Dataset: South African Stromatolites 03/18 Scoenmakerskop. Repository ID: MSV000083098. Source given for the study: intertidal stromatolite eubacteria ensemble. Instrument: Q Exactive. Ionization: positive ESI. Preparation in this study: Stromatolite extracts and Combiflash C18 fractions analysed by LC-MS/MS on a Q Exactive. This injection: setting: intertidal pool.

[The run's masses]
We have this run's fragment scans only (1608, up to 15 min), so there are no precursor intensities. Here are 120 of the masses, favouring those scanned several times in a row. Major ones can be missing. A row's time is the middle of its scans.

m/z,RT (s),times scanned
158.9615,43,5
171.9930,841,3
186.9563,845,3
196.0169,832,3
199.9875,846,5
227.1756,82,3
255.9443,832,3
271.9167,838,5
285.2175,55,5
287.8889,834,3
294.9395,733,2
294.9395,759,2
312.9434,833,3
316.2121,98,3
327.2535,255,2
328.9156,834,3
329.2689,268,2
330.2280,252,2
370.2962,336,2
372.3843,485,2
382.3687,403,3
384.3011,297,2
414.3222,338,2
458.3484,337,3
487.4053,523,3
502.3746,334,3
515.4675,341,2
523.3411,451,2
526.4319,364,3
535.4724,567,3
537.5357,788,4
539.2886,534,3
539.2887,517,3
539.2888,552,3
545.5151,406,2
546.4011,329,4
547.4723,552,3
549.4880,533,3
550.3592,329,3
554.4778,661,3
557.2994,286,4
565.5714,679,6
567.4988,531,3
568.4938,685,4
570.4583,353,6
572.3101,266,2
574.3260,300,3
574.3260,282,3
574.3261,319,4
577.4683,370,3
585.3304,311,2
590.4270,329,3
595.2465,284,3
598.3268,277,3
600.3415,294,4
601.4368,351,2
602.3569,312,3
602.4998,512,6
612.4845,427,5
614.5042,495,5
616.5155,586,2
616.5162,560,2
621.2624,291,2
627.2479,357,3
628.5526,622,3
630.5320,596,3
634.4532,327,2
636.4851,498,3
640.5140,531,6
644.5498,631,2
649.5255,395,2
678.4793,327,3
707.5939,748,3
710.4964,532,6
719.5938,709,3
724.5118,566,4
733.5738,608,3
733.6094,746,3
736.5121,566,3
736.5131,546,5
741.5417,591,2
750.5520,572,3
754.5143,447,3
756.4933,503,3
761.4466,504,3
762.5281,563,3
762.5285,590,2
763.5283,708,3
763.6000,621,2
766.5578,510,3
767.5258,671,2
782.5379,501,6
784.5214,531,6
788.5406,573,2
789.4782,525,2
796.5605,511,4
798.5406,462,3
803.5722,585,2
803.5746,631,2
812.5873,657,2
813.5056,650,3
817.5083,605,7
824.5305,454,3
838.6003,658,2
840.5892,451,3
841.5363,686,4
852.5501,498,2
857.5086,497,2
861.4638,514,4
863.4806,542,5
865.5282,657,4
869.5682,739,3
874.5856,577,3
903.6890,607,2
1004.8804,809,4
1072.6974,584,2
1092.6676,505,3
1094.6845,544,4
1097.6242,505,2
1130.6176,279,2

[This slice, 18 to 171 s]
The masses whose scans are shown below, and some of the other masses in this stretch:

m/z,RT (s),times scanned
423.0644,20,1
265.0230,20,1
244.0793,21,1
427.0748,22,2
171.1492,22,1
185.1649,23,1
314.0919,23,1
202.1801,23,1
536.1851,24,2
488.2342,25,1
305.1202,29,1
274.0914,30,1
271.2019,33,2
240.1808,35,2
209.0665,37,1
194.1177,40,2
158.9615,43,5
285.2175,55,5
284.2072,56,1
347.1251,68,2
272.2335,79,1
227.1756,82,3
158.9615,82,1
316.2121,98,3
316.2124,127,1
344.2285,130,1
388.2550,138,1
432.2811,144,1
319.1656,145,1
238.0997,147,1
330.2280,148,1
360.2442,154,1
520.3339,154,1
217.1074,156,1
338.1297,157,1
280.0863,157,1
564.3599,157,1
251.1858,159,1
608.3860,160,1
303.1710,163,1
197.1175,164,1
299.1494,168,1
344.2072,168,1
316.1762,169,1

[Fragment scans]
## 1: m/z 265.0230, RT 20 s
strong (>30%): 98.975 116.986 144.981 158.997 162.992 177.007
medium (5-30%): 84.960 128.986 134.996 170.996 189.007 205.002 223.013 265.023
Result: Reads as calcium adduct ion (CaC7H13O8+). Confidence 0.92.

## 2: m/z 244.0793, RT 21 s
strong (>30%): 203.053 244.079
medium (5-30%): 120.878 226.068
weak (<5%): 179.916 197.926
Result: Formula candidates: C14H14NOS+, score 0.84; C8H15NNaO6+, score 0.10. The first would be C14H13NOS as [M+H]+. Assuming C14H14NOS+: assigned ions: 226.068 C14H12NS+, 203.053 C12H11OS+.

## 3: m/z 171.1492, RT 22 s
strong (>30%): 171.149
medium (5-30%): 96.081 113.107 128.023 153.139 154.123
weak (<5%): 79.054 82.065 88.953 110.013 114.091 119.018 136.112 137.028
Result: Ion C9H19N2O+, likely [M+H]+ of C9H18N2O; structure open. Confidence 0.85.
Peak formulas, by exact mass:
  m/z 79.054 C6H7+
  m/z 82.065 C5H8N+ loss of C4H11NO
  m/z 96.081 C6H10N+ loss of C3H9NO
  m/z 113.107 C6H13N2+ loss of C3H6O
  m/z 114.091 C6H12NO+ loss of C3H7N
  m/z 136.112 C9H14N+ loss of H2O + NH3
  m/z 153.139 C9H17N2+ loss of H2O
  m/z 154.123 C9H16NO+ loss of NH3
  m/z 171.149 C9H19N2O+ precursor

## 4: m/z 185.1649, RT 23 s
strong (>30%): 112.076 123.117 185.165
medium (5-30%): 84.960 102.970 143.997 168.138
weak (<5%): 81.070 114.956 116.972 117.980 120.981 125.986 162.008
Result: Composition C10H21N2O+; not identified further. Confidence 0.96.
Peak formulas, by exact mass:
  m/z 81.070 C6H9+
  m/z 112.076 C6H10NO+ loss of C4H11N
  m/z 123.117 C9H15+ loss of CH6N2O
  m/z 168.138 C10H18NO+ loss of NH3
  m/z 185.165 C10H21N2O+ precursor

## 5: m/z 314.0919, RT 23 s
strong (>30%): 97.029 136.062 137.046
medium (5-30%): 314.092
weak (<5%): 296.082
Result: [M+H]+ of C11H15N5O4S; best candidate, uncertain: 5'-Deoxy-5'-(methylsulfinyl)adenosine, C[S+]([O-])CC1OC(n2cnc3c(N)ncnc32)C(O)C1O. Confidence 0.69.
Candidates for C11H15N5O4S [M+H]+, with the chance of each:
  5'-Deoxy-5'-(methylsulfinyl)adenosine, C[S+]([O-])CC1OC(n2cnc3c(N)ncnc32)C(O)C1O 0.69
  something else 0.31
Peak formulas, by exact mass:
  m/z 97.029 C5H5O2+
  m/z 136.062 C5H6N5+
  m/z 137.046 C5H5N4O+
  m/z 296.082 C11H14N5O3S+ loss of H2O
  m/z 314.092 C11H16N5O4S+ precursor

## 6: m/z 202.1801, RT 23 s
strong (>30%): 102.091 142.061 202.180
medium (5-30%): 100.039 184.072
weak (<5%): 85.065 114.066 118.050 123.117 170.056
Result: Fragments with one fitting formula: 102.091 C5H12NO+, 85.065 C5H9O+.

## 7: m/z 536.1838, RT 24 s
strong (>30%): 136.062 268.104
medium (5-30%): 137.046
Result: Fragments with one fitting formula: 137.046 C5H5N4O+, 136.062 C5H6N5+.

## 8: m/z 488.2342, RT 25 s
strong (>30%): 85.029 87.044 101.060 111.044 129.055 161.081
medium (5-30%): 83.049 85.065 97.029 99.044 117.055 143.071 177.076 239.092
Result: Composition C19H38NO13+; not identified further. Confidence 0.90.
Candidates for C19H34O13 [M+NH4]+, with the chance of each:
  COC1OC(CO)CC(OC2OC(C)C(O)CC2O)C1OC1OC(CO)C(O)C(O)C1O 0.11
  COC1OC(C)C(OC2OC(C)C(O)C(OC3OC(C)C(O)C(O)C3O)C2O)C(O)C1O 0.08
  COC1OC(C)C(OC2OC(C)C(O)C(O)C2O)C(OC2OC(C)C(O)C(O)C2O)C1O 0.07
  COC1C(OC2C(O)C(C)OC(OC3C(O)C(C)OC(O)C3O)C2O)OC(C)C(O)C1O 0.05
  COC1OC(C)C(O)C(O)C1OC1OC(C)C(O)C(O)C1OC1OC(C)C(O)C(O)C1O 0.05
  something else 0.64
Peak formulas, by exact mass:
  m/z 83.049 C5H7O+
  m/z 85.029 C4H5O2+
  m/z 85.065 C5H9O+
  m/z 87.044 C4H7O2+
  m/z 97.029 C5H5O2+
  m/z 99.044 C5H7O2+
  m/z 101.060 C5H9O2+
  m/z 111.044 C6H7O2+
  m/z 117.055 C5H9O3+
  m/z 129.055 C6H9O3+
  m/z 143.071 C7H11O3+
  m/z 161.081 C7H13O4+
  m/z 177.076 C7H13O5+
  m/z 239.092 C12H15O5+

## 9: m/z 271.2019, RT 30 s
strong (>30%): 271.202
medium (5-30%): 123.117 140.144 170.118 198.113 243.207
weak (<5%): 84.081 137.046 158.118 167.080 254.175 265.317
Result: Ion C14H27N2O3+, likely [M+H]+ of C14H26N2O3; structure open. Confidence 0.93.
Candidates for C14H26N2O3 [M+H]+, with the chance of each:
  CC1(C)CC(N(C=O)CCCC(=O)O)CC(C)(C)N1 (in silico) 0.16
  CC1(C)CC(NC(=O)CCCC(=O)O)CC(C)(C)N1 0.05
  something else 0.79
Peak formulas, by exact mass:
  m/z 84.081 C5H10N+
  m/z 123.117 C9H15+
  m/z 140.144 C9H18N+
  m/z 158.118 C8H16NO2+
  m/z 170.118 C9H16NO2+
  m/z 198.113 C10H16NO3+ loss of C4H11N
  m/z 243.207 C13H27N2O2+ loss of CO
  m/z 254.175 C14H24NO3+ loss of NH3
  m/z 271.202 C14H27N2O3+ precursor

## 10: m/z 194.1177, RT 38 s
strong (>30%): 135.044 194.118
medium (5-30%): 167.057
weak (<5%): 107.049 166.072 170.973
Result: Composition C11H16NO2+; not identified further. Confidence 0.99.
Peak formulas, by exact mass:
  m/z 107.049 C7H7O+ loss of C4H9NO
  m/z 135.044 C8H7O2+ loss of C3H9N
  m/z 194.118 C11H16NO2+ precursor

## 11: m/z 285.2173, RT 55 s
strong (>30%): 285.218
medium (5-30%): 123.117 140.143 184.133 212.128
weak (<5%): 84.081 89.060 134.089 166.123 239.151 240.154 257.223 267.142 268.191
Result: Best ion formula, uncertain: C15H29N2O3+. Confidence 0.81.
Peak formulas, by exact mass:
  m/z 84.081 C5H10N+
  m/z 123.117 C9H15+
  m/z 140.143 C9H18N+
  m/z 166.123 C10H16NO+
  m/z 184.133 C10H18NO2+
  m/z 212.128 C11H18NO3+ loss of C4H11N
  m/z 257.223 C14H29N2O2+ loss of CO
  m/z 268.191 C15H26NO3+ loss of NH3
  m/z 285.218 C15H29N2O3+ precursor

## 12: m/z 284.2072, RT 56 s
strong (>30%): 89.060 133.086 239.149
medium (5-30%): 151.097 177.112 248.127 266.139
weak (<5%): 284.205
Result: Ion C12H30NO6+, likely [M+NH4]+ of C12H26O6; structure open. Confidence 0.91.
Candidates for C12H26O6 [M+NH4]+, with the chance of each:
  3,6,9,12,15-Pentaoxaheptadecan-1-ol, CCOCCOCCOCCOCCOCCO 0.50
  something else 0.50
Peak formulas, by exact mass:
  m/z 89.060 C4H9O2+
  m/z 133.086 C6H13O3+
  m/z 151.097 C6H15O4+
  m/z 239.149 C10H23O6+ loss of C2H7N
  m/z 284.205 C12H30NO6+ precursor

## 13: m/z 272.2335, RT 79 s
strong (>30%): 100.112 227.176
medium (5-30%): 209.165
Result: Losses from the precursor: C2H7N to 227.176. Formula candidates: C14H30N3O2+, score 0.79. The first would be C14H29N3O2 as [M+H]+. Assuming C14H30N3O2+: peaks explained: 227.176 C12H23N2O2+, 209.165 C12H21N2O+, 100.112 C6H14N+.

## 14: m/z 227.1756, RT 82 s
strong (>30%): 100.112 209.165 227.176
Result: Composition C12H23N2O2+; not identified further. Confidence 1.00.
Peak formulas, by exact mass:
  m/z 100.112 C6H14N+
  m/z 209.165 C12H21N2O+ loss of H2O
  m/z 227.176 C12H23N2O2+ precursor

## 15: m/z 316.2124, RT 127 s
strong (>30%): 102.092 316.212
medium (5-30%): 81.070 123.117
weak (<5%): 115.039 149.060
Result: Ion C16H30NO5+, likely [M+H]+ of C16H29NO5; structure open. Confidence 0.91.
Candidates for C16H29NO5 [M+H]+, with the chance of each:
  COC(=O)CCC(=O)OCCN1C(C)(C)CC(O)CC1(C)C 0.11
  CC1(C)CC(OC(=O)CCCC(=O)O)CC(C)(C)N1CCO (in silico) 0.03
  COC(=O)CCC(=O)OC1CC(C)(C)N(CCO)C(C)(C)C1 (in silico) 0.03
  something else 0.83
Peak formulas, by exact mass:
  m/z 81.070 C6H9+
  m/z 102.092 C5H12NO+
  m/z 115.039 C5H7O3+
  m/z 123.117 C9H15+
  m/z 149.060 C9H9O2+
  m/z 316.212 C16H30NO5+ precursor

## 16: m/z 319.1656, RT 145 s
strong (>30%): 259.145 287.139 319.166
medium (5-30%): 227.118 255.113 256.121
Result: Ion C17H23N2O4+, likely [M+H]+ of C17H22N2O4; structure open. Confidence 0.76.
Peak formulas, by exact mass:
  m/z 227.118 C14H15N2O+ loss of C3H8O3
  m/z 255.113 C15H15N2O2+
  m/z 256.121 C15H16N2O2+•
  m/z 259.145 C15H19N2O2+ loss of C2H4O2
  m/z 287.139 C16H19N2O3+ loss of CH4O
  m/z 319.166 C17H23N2O4+ precursor

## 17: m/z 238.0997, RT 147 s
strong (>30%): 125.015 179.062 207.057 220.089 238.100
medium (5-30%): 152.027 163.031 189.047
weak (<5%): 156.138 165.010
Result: [M+H]+, C13H16ClNO, C1CCCC(=O)C1(NC)c1ccccc1Cl, Ketamine [level 2].
Peak formulas, by exact mass:
  m/z 125.015 C7H6Cl+ chlorobenzyl
  m/z 152.027 C8H7ClN+ loss of C5H10O
  m/z 163.031 C10H8Cl+ loss of C3H9NO
  m/z 179.062 C11H12Cl+ loss of C2H5NO
  m/z 189.047 C12H10Cl+
  m/z 207.057 C12H12ClO+ loss of CH5N
  m/z 220.089 C13H15ClN+ loss of H2O
  m/z 238.100 C13H17ClNO+ precursor

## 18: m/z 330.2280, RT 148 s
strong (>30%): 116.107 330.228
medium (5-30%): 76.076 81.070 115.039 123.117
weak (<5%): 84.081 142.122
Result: Ion C17H32NO5+, likely [M+H]+ of C17H31NO5; structure open. Confidence 0.97.
Candidates for C17H31NO5 [M+H]+, with the chance of each:
  COCCN1C(C)(C)CC(OC(=O)CCCC(=O)O)CC1(C)C (in silico) 0.09
  COCCN1C(C)(C)CC(OC(=O)CCC(=O)OC)CC1(C)C (in silico) 0.06
  something else 0.85
Peak formulas, by exact mass:
  m/z 76.076 C3H10NO+
  m/z 81.070 C6H9+
  m/z 84.081 C5H10N+
  m/z 115.039 C5H7O3+
  m/z 116.107 C6H14NO+
  m/z 123.117 C9H15+
  m/z 142.122 C8H16NO+
  m/z 330.228 C17H32NO5+ precursor

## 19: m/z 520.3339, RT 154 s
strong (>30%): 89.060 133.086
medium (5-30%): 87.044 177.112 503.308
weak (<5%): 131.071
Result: C22H46O12, seen as [M+NH4]+. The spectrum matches undecaethylene glycol, OCCOCCOCCOCCOCCOCCOCCOCCOCCOCCOCCO (MSI level 2).
Peak formulas, by exact mass:
  m/z 87.044 C4H7O2+
  m/z 89.060 C4H9O2+ (piece *CCOCCO)
  m/z 131.071 C6H11O3+
  m/z 133.086 C6H13O3+ (piece *CCOCCOCCO)
  m/z 177.112 C8H17O4+ (piece *CCOCCOCCOCCO)
  m/z 503.308 C22H47O12+ loss of NH3

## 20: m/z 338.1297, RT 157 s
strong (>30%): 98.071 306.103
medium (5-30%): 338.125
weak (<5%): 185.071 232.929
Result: Losses from the precursor: CH4O to 306.103. Fragments with one fitting formula: 98.071 C4H8N3+. Formula candidates: C22H16N3O+, score 0.47.

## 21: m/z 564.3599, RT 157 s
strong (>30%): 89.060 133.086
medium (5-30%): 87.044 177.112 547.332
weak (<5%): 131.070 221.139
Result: [M+NH4]+ of dodecaethylene glycol (C24H50O13); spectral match. OCCOCCOCCOCCOCCOCCOCCOCCOCCOCCOCCOCCO.
Peak formulas, by exact mass:
  m/z 87.044 C4H7O2+
  m/z 89.060 C4H9O2+ (piece *CCOCCO)
  m/z 131.070 C6H11O3+
  m/z 133.086 C6H13O3+ (piece *CCOCCOCCO)
  m/z 177.112 C8H17O4+ (piece *CCOCCOCCOCCO)
  m/z 221.139 C10H21O5+ (piece *CCOCCOCCOCCOCCO)
  m/z 547.332 C24H51O13+ loss of NH3

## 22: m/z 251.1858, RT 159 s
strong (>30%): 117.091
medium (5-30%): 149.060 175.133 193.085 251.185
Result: Ion C12H27O5+, likely [M+H]+ of C12H26O5; structure open. Confidence 0.72.
Candidates for C12H26O5 [M+H]+, with the chance of each:
  Tetrapropylene glycol, CC(O)COC(C)COC(C)COC(C)CO 0.28
  3,6,9,12,15-Pentaoxaheptadecane, CCOCCOCCOCCOCCOCC 0.07
  something else 0.65
Peak formulas, by exact mass:
  m/z 117.091 C6H13O2+
  m/z 175.133 C9H19O3+ loss of C3H8O2
  m/z 251.185 C12H27O5+ precursor

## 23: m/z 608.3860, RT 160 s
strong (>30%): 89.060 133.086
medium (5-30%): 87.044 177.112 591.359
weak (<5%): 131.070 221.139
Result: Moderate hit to HO-PEG13-OH, OCCOCCOCCOCCOCCOCCOCCOCCOCCOCCOCCOCCOCCO; C26H54O14 as [M+NH4]+. The formula is firmer than the structure.
Peak formulas, by exact mass:
  m/z 87.044 C4H7O2+
  m/z 89.060 C4H9O2+
  m/z 133.086 C6H13O3+
  m/z 177.112 C8H17O4+
  m/z 221.139 C10H21O5+

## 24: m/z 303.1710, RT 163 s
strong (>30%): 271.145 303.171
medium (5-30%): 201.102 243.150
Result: Ion C17H23N2O3+, likely [M+H]+ of C17H22N2O3; structure open. Confidence 0.96.
Peak formulas, by exact mass:
  m/z 201.102 C12H13N2O+
  m/z 243.150 C15H19N2O+ loss of C2H4O2
  m/z 271.145 C16H19N2O2+ loss of CH4O
  m/z 303.171 C17H23N2O3+ precursor

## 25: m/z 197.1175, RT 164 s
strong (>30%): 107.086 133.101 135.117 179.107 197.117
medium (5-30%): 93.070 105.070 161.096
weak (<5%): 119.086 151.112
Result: Level 2: Loliolide | C11H16O3 | [M+H]+ | CC1(C)CC(O)CC2(C)OC(=O)C=C12.
Peak formulas, by exact mass:
  m/z 93.070 C7H9+
  m/z 105.070 C8H9+ loss of C3H8O3
  m/z 107.086 C8H11+ loss of C3H6O3
  m/z 119.086 C9H11+ loss of C2H6O3
  m/z 133.101 C10H13+ loss of CH2O2 + H2O
  m/z 135.117 C10H15+ loss of CH2O3
  m/z 151.112 C10H15O+ loss of CH2O2
  m/z 161.096 C11H13O+ loss of 2 H2O
  m/z 179.107 C11H15O2+ loss of H2O
  m/z 197.117 C11H17O3+ precursor

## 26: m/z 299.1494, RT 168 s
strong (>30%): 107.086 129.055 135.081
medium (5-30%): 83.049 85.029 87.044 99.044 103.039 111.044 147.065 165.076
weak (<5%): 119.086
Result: Ion C15H23O6+, likely [M+H]+ of C15H22O6; structure open. Confidence 0.98.
Candidates for C15H22O6 [M+H]+, with the chance of each:
  Cc1ccc(C2OCC(O)C(C(O)C(O)CO)O2)cc1C 0.17
  Cc1ccc(C2OC(CO)C(O)C(C(O)CO)O2)cc1C 0.08
  Cc1ccc(C2OCC(O)C(C(O)C(O)CO)O2)c(C)c1 0.06
  something else 0.69
Peak formulas, by exact mass:
  m/z 83.049 C5H7O+
  m/z 85.029 C4H5O2+
  m/z 87.044 C4H7O2+
  m/z 99.044 C5H7O2+
  m/z 103.039 C4H7O3+
  m/z 107.086 C8H11+
  m/z 111.044 C6H7O2+
  m/z 119.086 C9H11+
  m/z 129.055 C6H9O3+
  m/z 135.081 C9H11O+
  m/z 147.065 C6H11O4+
  m/z 165.076 C6H13O5+

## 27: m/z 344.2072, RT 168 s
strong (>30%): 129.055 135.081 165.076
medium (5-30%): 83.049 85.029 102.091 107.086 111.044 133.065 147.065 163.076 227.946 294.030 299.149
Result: Best ion formula, uncertain: C17H30NO6+. Confidence 0.64.
Peak formulas, by exact mass:
  m/z 83.049 C5H7O+
  m/z 85.029 C4H5O2+
  m/z 107.086 C8H11+
  m/z 111.044 C6H7O2+
  m/z 129.055 C6H9O3+
  m/z 133.065 C9H9O+
  m/z 135.081 C9H11O+
  m/z 147.065 C6H11O4+
  m/z 163.076 C10H11O2+
  m/z 165.076 C6H13O5+
  m/z 299.149 C15H23O6+ loss of C2H7N

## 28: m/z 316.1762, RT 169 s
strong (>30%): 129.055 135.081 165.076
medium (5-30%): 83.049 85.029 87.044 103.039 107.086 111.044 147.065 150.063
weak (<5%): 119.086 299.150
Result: Elutes with scan 26, and the two masses fit one molecule, C15H22O6, as [M+H]+ there and [M+NH4]+ here. That would make the ion C15H26NO6+.
Peak formulas, by exact mass:
  m/z 83.049 C5H7O+
  m/z 85.029 C4H5O2+
  m/z 87.044 C4H7O2+
  m/z 103.039 C4H7O3+
  m/z 107.086 C8H11+
  m/z 111.044 C6H7O2+
  m/z 119.086 C9H11+
  m/z 129.055 C6H9O3+
  m/z 135.081 C9H11O+
  m/z 147.065 C6H11O4+
  m/z 165.076 C6H13O5+
  m/z 299.150 C15H23O6+ loss of NH3

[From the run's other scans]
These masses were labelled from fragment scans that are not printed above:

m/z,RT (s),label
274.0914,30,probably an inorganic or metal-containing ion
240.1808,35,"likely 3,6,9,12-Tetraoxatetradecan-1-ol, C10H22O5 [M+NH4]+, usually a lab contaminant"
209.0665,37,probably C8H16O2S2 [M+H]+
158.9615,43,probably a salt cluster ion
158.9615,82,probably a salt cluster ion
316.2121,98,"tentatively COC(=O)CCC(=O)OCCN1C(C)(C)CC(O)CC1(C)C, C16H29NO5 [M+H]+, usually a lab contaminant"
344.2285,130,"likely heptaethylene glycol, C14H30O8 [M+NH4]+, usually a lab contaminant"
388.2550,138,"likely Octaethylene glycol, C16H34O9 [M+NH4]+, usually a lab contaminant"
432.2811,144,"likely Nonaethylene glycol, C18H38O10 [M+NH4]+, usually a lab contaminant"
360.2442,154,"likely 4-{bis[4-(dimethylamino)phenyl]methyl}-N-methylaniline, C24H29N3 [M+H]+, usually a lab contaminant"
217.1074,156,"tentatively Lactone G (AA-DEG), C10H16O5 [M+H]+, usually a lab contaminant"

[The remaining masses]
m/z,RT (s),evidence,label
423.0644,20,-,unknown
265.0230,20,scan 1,probably a calcium adduct ion
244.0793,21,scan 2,unknown
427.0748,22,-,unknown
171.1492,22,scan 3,probably C9H18N2O [M+H]+
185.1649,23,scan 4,C10H21N2O+
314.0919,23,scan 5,"tentatively 5'-Deoxy-5'-(methylsulfinyl)adenosine, C11H15N5O4S [M+H]+"
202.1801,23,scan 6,unknown
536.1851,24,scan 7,unknown
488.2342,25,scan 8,C19H38NO13+
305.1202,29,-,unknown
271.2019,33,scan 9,probably C14H26N2O3 [M+H]+
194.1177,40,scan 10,C11H16NO2+
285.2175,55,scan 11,tentatively C15H29N2O3+
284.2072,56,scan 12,probably C12H26O6 [M+NH4]+
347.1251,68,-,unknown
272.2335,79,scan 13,unknown
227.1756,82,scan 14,C12H23N2O2+
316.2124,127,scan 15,probably C16H29NO5 [M+H]+
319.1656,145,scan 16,probably C17H22N2O4 [M+H]+
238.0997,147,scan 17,"putatively Ketamine, C13H16ClNO [M+H]+"
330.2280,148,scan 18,probably C17H31NO5 [M+H]+
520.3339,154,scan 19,"putatively undecaethylene glycol, C22H46O12 [M+NH4]+, usually a lab contaminant"
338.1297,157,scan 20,unknown
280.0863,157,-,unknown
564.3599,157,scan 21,"putatively dodecaethylene glycol, C24H50O13 [M+NH4]+, usually a lab contaminant"
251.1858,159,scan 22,probably C12H26O5 [M+H]+
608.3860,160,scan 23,"tentatively HO-PEG13-OH or an isomer, C26H54O14 [M+NH4]+, usually a lab contaminant"
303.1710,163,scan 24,probably C17H22N2O3 [M+H]+
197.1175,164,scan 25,"putatively Loliolide, C11H16O3 [M+H]+"
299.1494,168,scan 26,probably C15H22O6 [M+H]+
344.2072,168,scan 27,tentatively C17H30NO6+
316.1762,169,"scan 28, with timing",probably [M+NH4]+ of the molecule that gives 299.1494 (C15H22O6)

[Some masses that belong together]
- At 168 s, 2 masses probably come from one molecule, C15H22O6: 299.1494 [M+H]+ and 316.1762 [M+NH4]+.